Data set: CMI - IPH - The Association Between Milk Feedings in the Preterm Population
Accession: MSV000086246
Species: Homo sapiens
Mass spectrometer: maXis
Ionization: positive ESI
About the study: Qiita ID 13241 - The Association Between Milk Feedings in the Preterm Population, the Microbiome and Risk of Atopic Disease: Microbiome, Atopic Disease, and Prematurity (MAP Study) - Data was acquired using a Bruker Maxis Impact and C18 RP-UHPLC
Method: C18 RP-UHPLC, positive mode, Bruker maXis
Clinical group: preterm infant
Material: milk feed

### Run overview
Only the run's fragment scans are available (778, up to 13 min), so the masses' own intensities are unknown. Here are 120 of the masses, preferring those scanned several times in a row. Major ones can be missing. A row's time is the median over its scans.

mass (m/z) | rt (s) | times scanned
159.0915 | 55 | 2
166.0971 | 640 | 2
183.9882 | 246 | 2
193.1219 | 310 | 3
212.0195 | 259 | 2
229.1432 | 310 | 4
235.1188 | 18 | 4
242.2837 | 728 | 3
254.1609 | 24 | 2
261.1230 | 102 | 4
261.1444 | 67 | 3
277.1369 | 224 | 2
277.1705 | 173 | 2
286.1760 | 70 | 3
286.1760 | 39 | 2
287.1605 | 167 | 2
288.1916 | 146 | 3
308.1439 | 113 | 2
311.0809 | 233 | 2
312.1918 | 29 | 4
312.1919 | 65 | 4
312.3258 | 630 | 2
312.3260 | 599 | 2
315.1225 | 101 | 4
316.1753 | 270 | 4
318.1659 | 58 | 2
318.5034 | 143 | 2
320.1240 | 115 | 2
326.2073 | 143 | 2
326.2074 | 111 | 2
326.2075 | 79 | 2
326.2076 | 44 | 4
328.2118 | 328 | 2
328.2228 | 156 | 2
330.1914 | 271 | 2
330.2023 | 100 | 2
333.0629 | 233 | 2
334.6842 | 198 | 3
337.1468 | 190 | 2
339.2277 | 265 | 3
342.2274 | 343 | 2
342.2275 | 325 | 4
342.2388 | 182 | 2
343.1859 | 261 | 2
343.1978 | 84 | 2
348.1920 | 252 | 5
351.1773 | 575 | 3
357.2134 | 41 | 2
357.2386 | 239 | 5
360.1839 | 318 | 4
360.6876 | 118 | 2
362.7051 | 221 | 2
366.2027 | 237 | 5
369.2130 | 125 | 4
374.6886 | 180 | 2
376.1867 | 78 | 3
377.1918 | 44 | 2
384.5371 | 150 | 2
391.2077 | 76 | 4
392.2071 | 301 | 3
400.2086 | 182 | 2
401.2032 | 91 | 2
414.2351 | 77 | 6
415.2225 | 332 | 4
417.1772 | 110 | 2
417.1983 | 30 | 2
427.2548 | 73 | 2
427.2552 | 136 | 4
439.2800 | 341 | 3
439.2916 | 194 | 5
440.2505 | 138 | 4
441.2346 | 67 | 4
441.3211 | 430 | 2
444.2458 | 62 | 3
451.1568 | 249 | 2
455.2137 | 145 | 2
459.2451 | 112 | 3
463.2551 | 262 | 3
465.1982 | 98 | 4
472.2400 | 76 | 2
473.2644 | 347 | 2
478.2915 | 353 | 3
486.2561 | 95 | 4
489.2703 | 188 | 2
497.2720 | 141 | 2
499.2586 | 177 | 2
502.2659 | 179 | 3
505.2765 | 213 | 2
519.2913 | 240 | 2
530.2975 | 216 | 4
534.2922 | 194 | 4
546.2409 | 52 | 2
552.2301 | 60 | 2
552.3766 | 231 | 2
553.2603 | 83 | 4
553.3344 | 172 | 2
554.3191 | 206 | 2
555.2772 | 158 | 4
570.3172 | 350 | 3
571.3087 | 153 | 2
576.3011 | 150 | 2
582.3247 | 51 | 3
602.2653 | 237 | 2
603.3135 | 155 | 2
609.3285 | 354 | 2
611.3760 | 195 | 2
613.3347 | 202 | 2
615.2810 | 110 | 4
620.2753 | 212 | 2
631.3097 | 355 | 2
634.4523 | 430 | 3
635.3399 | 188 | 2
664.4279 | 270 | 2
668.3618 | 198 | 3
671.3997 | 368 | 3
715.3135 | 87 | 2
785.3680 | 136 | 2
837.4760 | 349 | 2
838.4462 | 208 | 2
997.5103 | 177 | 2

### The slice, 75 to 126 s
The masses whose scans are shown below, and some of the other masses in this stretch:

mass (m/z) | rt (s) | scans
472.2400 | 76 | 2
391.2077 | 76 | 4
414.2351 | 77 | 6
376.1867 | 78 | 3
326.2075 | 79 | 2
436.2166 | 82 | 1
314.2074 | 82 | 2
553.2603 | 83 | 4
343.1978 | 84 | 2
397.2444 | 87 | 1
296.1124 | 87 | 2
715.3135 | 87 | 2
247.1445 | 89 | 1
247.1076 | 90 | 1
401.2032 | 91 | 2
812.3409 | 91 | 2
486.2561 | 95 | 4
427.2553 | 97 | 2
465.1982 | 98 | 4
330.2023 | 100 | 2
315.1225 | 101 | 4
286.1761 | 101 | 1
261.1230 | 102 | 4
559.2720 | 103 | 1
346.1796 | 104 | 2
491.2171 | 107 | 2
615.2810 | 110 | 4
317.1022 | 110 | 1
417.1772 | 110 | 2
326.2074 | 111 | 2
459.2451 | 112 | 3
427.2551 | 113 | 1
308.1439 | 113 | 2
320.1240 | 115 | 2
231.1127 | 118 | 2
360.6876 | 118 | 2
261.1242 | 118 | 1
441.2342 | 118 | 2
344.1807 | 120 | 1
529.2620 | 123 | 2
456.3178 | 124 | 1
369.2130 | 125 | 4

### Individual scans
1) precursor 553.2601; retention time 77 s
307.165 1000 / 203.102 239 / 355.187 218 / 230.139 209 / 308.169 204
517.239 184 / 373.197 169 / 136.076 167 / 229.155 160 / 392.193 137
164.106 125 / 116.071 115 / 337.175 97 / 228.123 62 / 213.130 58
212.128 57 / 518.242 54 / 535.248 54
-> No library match. No confident formula. Losses from the precursor: 2 H2O to 517.239, C6H12O6 to 373.197, C12H20O10 to 229.155. Small ions: 136.076 C8H10NO+, 116.071 C5H10NO2+. Commonly read as 136.076 (tyrosine immonium), though other structures fit.

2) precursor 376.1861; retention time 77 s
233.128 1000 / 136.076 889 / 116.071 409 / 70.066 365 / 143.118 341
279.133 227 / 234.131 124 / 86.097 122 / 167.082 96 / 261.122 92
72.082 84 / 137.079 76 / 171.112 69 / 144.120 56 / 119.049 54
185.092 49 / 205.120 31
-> [M+H]+ of C19H25N3O5; a weak lead is Pro-Tyr-Pro, O=C(NC(Cc1ccc(O)cc1)C(=O)N1CCCC1C(=O)O)C1CCCN1 or something close to it. Estimated probability 0.60.
Peaks:
86.097: C5H12N+
116.071: C5H10NO2+
119.049: C8H7O+
136.076: C8H10NO+
143.118: C7H15N2O+
167.082: C8H11N2O2+
185.092: C8H13N2O3+
233.128: C13H17N2O2+
279.133: C14H19N2O4+

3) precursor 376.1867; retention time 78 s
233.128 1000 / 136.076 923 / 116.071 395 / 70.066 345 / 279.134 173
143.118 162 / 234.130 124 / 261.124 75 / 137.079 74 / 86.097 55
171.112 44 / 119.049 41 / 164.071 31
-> [M+H]+ of C19H25N3O5; a weak lead is Pro-Tyr-Pro, O=C(NC(Cc1ccc(O)cc1)C(=O)N1CCCC1C(=O)O)C1CCCN1 or something close to it. Estimated probability 0.62.
Peaks:
86.097: C5H12N+
116.071: C5H10NO2+
119.049: C8H7O+
136.076: C8H10NO+
143.118: C7H15N2O+
171.112: C8H15N2O2+
233.128: C13H17N2O2+
261.124: C14H17N2O3+
279.134: C14H19N2O4+

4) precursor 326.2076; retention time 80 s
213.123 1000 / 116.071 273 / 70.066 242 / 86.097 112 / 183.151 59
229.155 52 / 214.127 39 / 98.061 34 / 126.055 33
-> [M+H]+ of C16H27N3O4; a weak lead is Ile-Pro-Pro, CCC(C)C(N)C(=O)N1CCCC1C(=O)N1CCCC1C(=O)O or something close to it. Estimated probability 0.52. Likely class: Polypeptides.
Peaks:
70.066: C4H8N+
86.097: C5H12N+
116.071: C5H10NO2+
213.123: C10H17N2O3+
229.155: C11H21N2O3+
Possible structures for C16H27N3O4 [M+H]+ (probability):
Ile-Pro-Pro, CCC(C)C(N)C(=O)N1CCCC1C(=O)N1CCCC1C(=O)O 0.34
Leu-Pro-Pro, CC(C)CC(N)C(=O)N1CCCC1C(=O)N1CCCC1C(=O)O 0.30
not listed 0.36

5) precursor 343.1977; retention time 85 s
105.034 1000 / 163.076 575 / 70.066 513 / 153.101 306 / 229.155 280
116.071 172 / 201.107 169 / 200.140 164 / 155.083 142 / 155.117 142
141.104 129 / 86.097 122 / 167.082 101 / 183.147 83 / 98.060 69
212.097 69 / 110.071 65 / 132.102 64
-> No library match. No confident formula. Small ions: 155.117 C8H15N2O+, 132.102 C6H14NO2+, 116.071 C5H10NO2+, 110.071 C5H8N3+, 98.060 C5H8NO+.

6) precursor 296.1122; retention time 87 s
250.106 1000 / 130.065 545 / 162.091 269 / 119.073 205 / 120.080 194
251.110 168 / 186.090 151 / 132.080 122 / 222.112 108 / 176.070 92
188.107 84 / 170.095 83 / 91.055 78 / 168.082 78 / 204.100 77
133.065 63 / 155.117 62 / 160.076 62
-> C14H18NO6+; most likely C14H17NO6 as [M+H]+. No structure assigned. Estimated probability 0.87. Likely class: Carboxylic acids and derivatives.
Peaks:
91.055: C7H7+
119.073: C8H9N+•
120.080: C8H10N+
130.065: C9H8N+
132.080: C9H10N+
133.065: C9H9O+
160.076: C10H10NO+
162.091: C10H12NO+
168.082: C12H10N+
176.070: C10H10NO2+
188.107: C12H14NO+
222.112: C12H16NO3+
250.106: C13H16NO4+
Possible structures for C14H17NO6 [M+H]+ (probability):
2-[[(1R)-1-carboxy-2-phenylethyl]amino]pentanedioic acid, O=C(O)CCC(NC(Cc1ccccc1)C(=O)O)C(=O)O 0.11
not listed 0.89

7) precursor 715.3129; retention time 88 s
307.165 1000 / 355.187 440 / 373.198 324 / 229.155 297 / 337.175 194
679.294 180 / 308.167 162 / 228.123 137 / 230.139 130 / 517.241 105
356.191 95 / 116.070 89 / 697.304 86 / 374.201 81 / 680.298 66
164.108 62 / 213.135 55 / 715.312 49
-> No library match. No confident formula. Losses from the precursor: 2 H2O to 679.294. Small ions: 116.070 C5H10NO2+.

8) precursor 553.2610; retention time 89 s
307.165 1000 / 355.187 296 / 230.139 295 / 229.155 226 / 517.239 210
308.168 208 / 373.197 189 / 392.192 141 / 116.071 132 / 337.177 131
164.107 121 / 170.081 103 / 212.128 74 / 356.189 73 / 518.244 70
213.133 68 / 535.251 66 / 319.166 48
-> Best ion formula, uncertain: C23H41N2O13+. Estimated probability 0.52.
Peaks:
116.071: C5H10NO2+
164.107: C10H14NO+
170.081: C8H12NO3+
212.128: C11H18NO3+
229.155: C11H21N2O3+
230.139: C11H20NO4+
355.187: C17H27N2O6+
373.197: C17H29N2O7+
392.192: C17H30NO9+
517.239: C23H37N2O11+

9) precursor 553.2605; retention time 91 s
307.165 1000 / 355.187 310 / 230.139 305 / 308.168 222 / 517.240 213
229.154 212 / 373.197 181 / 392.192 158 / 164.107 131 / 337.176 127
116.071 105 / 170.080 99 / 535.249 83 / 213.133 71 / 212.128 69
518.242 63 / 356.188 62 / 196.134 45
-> Best ion formula, uncertain: C23H41N2O13+. Estimated probability 0.52.
Peaks:
116.071: C5H10NO2+
164.107: C10H14NO+
170.080: C8H12NO3+
196.134: C11H18NO2+
212.128: C11H18NO3+
229.154: C11H21N2O3+
230.139: C11H20NO4+
355.187: C17H27N2O6+
373.197: C17H29N2O7+
392.192: C17H30NO9+
517.240: C23H37N2O11+
535.249: C23H39N2O12+

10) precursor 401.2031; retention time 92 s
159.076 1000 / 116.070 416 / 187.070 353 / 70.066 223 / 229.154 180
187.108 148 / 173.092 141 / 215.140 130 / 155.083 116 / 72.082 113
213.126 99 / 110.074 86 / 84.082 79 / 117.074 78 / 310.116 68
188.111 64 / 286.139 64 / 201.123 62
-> C17H29N4O7+; most likely C17H28N4O7 as [M+H]+. No structure assigned. Estimated probability 0.77.
Peaks:
84.082: C5H10N+
116.070: C5H10NO2+
159.076: C6H11N2O3+
173.092: C7H13N2O3+
187.108: C8H15N2O3+
201.123: C9H17N2O3+
215.140: C10H19N2O3+
229.154: C11H21N2O3+
286.139: C12H20N3O5+

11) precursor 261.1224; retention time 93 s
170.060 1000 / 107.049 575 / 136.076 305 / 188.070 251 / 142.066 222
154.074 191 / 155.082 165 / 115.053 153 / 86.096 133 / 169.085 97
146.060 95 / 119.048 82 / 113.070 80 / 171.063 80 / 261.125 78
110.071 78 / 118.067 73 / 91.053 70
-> [M+H]+ of C14H16N2O3; probably cyclo(tyrosyl-prolyl), O=C1NC(Cc2ccc(O)cc2)C(=O)N2CCCC12 or a near isomer. Estimated probability 0.76. Likely class: Carboxylic acids and derivatives.
Peaks:
86.096: C5H12N+
91.053: C7H7+
107.049: C7H7O+
113.070: C5H9N2O+
115.053: C9H7+
119.048: C8H7O+
136.076: C8H10NO+
142.066: C10H8N+
146.060: C9H8NO+
154.074: C7H10N2O2+•
155.082: C7H11N2O2+
169.085: C9H13O3+
170.060: C11H8NO+
188.070: C11H10NO2+
261.125: precursor

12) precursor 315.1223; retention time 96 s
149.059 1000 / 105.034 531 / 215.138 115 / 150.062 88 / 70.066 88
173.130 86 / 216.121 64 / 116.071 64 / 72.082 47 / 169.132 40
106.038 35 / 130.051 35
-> Likely Diethylene glycol dibenzoate, O=C(OCCOCCOC(=O)c1ccccc1)c1ccccc1 (C18H18O5, [M+H]+). This scan alone may not settle the call. Estimated probability 0.87.
Peaks:
105.034: C7H5O+ benzoyl
149.059: C9H9O2+
Possible structures for C18H18O5 [M+H]+ (probability):
Diethylene glycol dibenzoate, O=C(OCCOCCOC(=O)c1ccccc1)c1ccccc1 0.87
not listed 0.13

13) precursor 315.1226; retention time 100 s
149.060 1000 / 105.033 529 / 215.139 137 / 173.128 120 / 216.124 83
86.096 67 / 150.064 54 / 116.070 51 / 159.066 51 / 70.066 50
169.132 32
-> Likely Diethylene glycol dibenzoate, O=C(OCCOCCOC(=O)c1ccccc1)c1ccccc1 (C18H18O5, [M+H]+). This scan alone may not settle the call. Estimated probability 0.87.
Peaks:
105.033: C7H5O+ benzoyl
149.060: C9H9O2+
159.066: C7H11O4+
Possible structures for C18H18O5 [M+H]+ (probability):
Diethylene glycol dibenzoate, O=C(OCCOCCOC(=O)c1ccccc1)c1ccccc1 0.87
not listed 0.13

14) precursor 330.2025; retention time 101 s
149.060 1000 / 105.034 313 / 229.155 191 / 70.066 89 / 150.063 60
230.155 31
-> Best ion formula, uncertain: C15H28N3O5+. The call may need more than this one scan. Estimated probability 0.76.
Peaks:
105.034: C7H5O+
149.060: C9H9O2+
229.155: C11H21N2O3+
Possible structures for C15H27N3O5 [M+H]+ (probability):
Ile-Pro-Thr, CCC(C)C(N)C(=O)N1CCCC1C(=O)NC(C(=O)O)C(C)O 0.12
Leu-Pro-Thr, CC(C)CC(N)C(=O)N1CCCC1C(=O)NC(C(=O)O)C(C)O 0.03
not listed 0.85

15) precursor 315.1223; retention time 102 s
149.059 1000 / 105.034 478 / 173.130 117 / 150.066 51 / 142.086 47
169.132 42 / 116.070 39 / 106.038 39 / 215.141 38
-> Likely Diethylene glycol dibenzoate, O=C(OCCOCCOC(=O)c1ccccc1)c1ccccc1 (C18H18O5, [M+H]+). This scan alone may not settle the call. Estimated probability 0.87.
Peaks:
105.034: C7H5O+ benzoyl
149.059: C9H9O2+
Possible structures for C18H18O5 [M+H]+ (probability):
Diethylene glycol dibenzoate, O=C(OCCOCCOC(=O)c1ccccc1)c1ccccc1 0.87
not listed 0.13

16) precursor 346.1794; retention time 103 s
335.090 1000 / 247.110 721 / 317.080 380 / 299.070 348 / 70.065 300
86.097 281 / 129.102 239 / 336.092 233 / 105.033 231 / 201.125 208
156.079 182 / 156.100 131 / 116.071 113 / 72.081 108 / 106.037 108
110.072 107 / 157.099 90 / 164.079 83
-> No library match. No confident formula. Small ions: 129.102 C6H13N2O+, 116.071 C5H10NO2+, 110.072 C5H8N3+, 86.097 C5H12N+, 72.081 C4H10N+, 70.065 C4H8N+. Commonly read as 86.097 (leucine or isoleucine immonium), 70.065 (proline immonium), though other structures fit.

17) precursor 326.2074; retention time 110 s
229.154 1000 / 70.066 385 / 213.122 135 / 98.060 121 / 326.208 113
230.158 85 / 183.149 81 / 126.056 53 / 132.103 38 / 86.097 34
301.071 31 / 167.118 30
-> [M+H]+ of C16H27N3O4; a weak lead is Pro-Pro-Ile, CCC(C)C(NC(=O)C1CCCN1C(=O)C1CCCN1)C(=O)O or something close to it. Estimated probability 0.51. Likely class: Polypeptides. This scan alone may not settle the call.
Peaks:
70.066: C4H8N+
98.060: C5H8NO+
183.149: C10H19N2O+
213.122: C10H17N2O3+
229.154: C11H21N2O3+
326.208: precursor
Possible structures for C16H27N3O4 [M+H]+ (probability):
Pro-Pro-Ile, CCC(C)C(NC(=O)C1CCCN1C(=O)C1CCCN1)C(=O)O 0.09
Pro-Pro-Leu, CC(C)CC(NC(=O)C1CCCN1C(=O)C1CCCN1)C(=O)O 0.07
not listed 0.84

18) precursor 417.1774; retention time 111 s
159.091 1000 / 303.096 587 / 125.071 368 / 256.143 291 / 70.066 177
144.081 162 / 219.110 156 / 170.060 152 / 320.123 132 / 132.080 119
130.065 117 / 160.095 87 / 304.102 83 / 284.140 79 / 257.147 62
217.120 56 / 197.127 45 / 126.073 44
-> [M+H]+ of C20H24N4O6; probably O=C(O)CC(NC(=O)C(Cc1c[nH]c2ccccc12)NC(=O)C1CCCN1)C(=O)O or a near isomer. Estimated probability 0.74.
Peaks:
125.071: C6H9N2O+
130.065: C9H8N+
132.080: C9H10N+
144.081: C10H10N+
159.091: C10H11N2+
170.060: C11H8NO+
219.110: C7H15N4O4+
256.143: C15H18N3O+
320.123: C15H18N3O5+

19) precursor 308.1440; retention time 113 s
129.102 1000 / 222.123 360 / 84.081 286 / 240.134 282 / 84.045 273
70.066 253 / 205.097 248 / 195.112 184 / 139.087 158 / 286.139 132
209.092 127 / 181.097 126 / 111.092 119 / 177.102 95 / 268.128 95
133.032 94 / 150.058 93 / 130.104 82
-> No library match. No confident formula. Small ions: 139.087 C7H11N2O+, 129.102 C6H13N2O+, 111.092 C6H11N2+, 84.081 C5H10N+. Commonly read as 84.081 (lysine or pipecolate immonium), though other structures fit.

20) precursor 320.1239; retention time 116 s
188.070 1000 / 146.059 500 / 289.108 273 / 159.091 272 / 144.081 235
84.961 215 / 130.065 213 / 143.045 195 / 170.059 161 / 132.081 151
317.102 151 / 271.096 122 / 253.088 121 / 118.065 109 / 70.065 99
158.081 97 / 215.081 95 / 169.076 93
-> C15H18N3O5+; most likely C15H17N3O5 as [M+H]+. No structure assigned. Estimated probability 0.99. Likely class: Carboxylic acids and derivatives.
Peaks:
70.065: C4H8N+
118.065: C8H8N+
130.065: C9H8N+
132.081: C9H10N+
143.045: C5H7N2O3+
144.081: C10H10N+
146.059: C9H8NO+
158.081: C7H12NO3+
159.091: C10H11N2+
169.076: C11H9N2+
170.059: C11H8NO+
188.070: C11H10NO2+
215.081: C12H11N2O2+
Possible structures for C15H17N3O5 [M+H]+ (probability):
aspartyltryptophan, NC(CC(=O)O)C(=O)NC(Cc1c[nH]c2ccccc12)C(=O)O 0.21
not listed 0.79

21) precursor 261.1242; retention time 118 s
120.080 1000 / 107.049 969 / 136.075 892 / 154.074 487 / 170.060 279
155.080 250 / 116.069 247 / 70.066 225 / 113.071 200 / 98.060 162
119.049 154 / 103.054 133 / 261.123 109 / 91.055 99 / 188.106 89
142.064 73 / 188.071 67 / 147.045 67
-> [M+H]+ of C14H16N2O3; probably cyclo(tyrosyl-prolyl), O=C1NC(Cc2ccc(O)cc2)C(=O)N2CCCC12 or a near isomer. Estimated probability 0.86. Likely class: Carboxylic acids and derivatives.
Peaks:
70.066: C4H8N+
98.060: C5H8NO+
103.054: C8H7+
107.049: C7H7O+
113.071: C5H9N2O+
119.049: C8H7O+
120.080: C8H10N+
136.075: C8H10NO+
142.064: C10H8N+
154.074: C7H10N2O2+•
170.060: C11H8NO+
188.071: C11H10NO2+
188.106: C12H14NO+
261.123: precursor

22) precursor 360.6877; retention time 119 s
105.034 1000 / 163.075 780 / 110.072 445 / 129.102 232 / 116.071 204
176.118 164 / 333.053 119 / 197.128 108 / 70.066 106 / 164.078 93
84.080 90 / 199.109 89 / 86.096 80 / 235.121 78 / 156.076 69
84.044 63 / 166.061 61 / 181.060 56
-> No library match. No confident formula. Small ions: 156.076 C6H10N3O2+, 129.102 C6H13N2O+, 116.071 C5H10NO2+, 110.072 C5H8N3+, 86.096 C5H12N+, 84.044 C4H6NO+, 70.066 C4H8N+. Commonly read as 110.072 (histidine immonium), though other structures fit.

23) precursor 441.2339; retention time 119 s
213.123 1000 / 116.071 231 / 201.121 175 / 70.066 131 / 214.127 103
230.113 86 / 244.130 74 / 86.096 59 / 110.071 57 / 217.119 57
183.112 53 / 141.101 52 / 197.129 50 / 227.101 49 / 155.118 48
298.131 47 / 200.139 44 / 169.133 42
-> C20H33N4O7+; most likely C20H32N4O7 as [M+H]+. No structure assigned. Estimated probability 0.74.
Peaks:
70.066: C4H8N+
86.096: C5H12N+
110.071: C5H8N3+
116.071: C5H10NO2+
155.118: C8H15N2O+
169.133: C9H17N2O+
183.112: C9H15N2O2+
197.129: C10H17N2O2+
200.139: C9H18N3O2+
213.123: C10H17N2O3+
217.119: C9H17N2O4+
230.113: C9H16N3O4+
244.130: C10H18N3O4+

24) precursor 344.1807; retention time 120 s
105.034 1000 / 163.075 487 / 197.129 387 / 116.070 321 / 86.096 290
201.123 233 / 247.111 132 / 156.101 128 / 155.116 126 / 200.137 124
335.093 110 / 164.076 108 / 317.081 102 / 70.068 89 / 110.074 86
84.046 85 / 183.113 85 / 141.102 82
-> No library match. No confident formula. Small ions: 141.102 C7H13N2O+, 86.096 C5H12N+. Commonly read as 86.096 (leucine or isoleucine immonium), though other structures fit.

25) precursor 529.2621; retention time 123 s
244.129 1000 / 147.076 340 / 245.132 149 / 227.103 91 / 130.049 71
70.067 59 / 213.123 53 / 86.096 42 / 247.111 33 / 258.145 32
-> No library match. No confident formula. Small ions: 147.076 C5H11N2O3+, 130.049 C5H8NO3+.

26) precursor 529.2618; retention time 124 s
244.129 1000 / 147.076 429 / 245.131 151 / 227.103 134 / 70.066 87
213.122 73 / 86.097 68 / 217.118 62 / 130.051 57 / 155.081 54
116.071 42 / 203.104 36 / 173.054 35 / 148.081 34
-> Best ion formula, uncertain: C22H37N6O9+. The call may need more than this one scan. Estimated probability 0.69.
Peaks:
70.066: C4H8N+
86.097: C5H12N+
116.071: C5H10NO2+
147.076: C5H11N2O3+
155.081: C7H11N2O2+
217.118: C9H17N2O4+
244.129: C10H18N3O4+

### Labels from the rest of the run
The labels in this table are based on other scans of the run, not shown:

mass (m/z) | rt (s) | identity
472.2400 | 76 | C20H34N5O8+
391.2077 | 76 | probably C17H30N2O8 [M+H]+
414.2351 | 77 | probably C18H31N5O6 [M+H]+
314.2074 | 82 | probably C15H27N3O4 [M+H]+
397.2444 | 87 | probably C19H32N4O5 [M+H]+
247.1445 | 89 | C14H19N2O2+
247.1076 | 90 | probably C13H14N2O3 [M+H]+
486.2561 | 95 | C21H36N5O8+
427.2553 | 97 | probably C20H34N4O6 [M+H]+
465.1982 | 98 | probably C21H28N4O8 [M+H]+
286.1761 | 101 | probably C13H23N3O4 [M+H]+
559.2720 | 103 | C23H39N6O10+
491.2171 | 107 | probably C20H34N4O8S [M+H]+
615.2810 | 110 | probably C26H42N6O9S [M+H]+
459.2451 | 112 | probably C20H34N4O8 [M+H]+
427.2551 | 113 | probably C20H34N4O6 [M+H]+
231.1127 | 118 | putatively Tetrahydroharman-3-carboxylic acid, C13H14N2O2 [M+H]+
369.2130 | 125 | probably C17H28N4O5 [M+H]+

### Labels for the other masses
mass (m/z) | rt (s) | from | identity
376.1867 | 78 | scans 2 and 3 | tentatively Pro-Tyr-Pro or an isomer, C19H25N3O5 [M+H]+
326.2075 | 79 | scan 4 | tentatively Ile-Pro-Pro or an isomer, C16H27N3O4 [M+H]+
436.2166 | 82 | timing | probably [M+Na]+ of the molecule that gives 414.2351 (C18H31N5O6)
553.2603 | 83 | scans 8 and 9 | tentatively C23H41N2O13+
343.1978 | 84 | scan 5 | unassigned
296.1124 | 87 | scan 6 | probably C14H17NO6 [M+H]+
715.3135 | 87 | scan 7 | unassigned
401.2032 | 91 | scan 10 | probably C17H28N4O7 [M+H]+
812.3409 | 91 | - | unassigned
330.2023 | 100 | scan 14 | tentatively C15H28N3O5+
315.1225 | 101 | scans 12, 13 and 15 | likely Diethylene glycol dibenzoate, C18H18O5 [M+H]+, usually a lab contaminant
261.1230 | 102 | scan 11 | likely cyclo(tyrosyl-prolyl) or an isomer, C14H16N2O3 [M+H]+
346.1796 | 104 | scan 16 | unassigned
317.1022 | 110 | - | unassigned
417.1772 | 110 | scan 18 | likely O=C(O)CC(NC(=O)C(Cc1c[nH]c2ccccc12)NC(=O)C1CCCN1)C(=O)O or an isomer, C20H24N4O6 [M+H]+
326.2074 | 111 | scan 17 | tentatively Pro-Pro-Ile or an isomer, C16H27N3O4 [M+H]+
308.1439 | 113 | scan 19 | unassigned
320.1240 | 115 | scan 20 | probably C15H17N3O5 [M+H]+
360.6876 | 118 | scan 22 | unassigned
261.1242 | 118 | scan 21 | likely cyclo(tyrosyl-prolyl) or an isomer, C14H16N2O3 [M+H]+
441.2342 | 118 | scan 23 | probably C20H32N4O7 [M+H]+
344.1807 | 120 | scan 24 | unassigned
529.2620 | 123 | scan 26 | tentatively C22H37N6O9+
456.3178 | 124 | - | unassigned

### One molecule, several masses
- At 77 s, 2 masses probably come from one molecule, C18H31N5O6: 414.2351 [M+H]+ and 436.2166 [M+Na]+.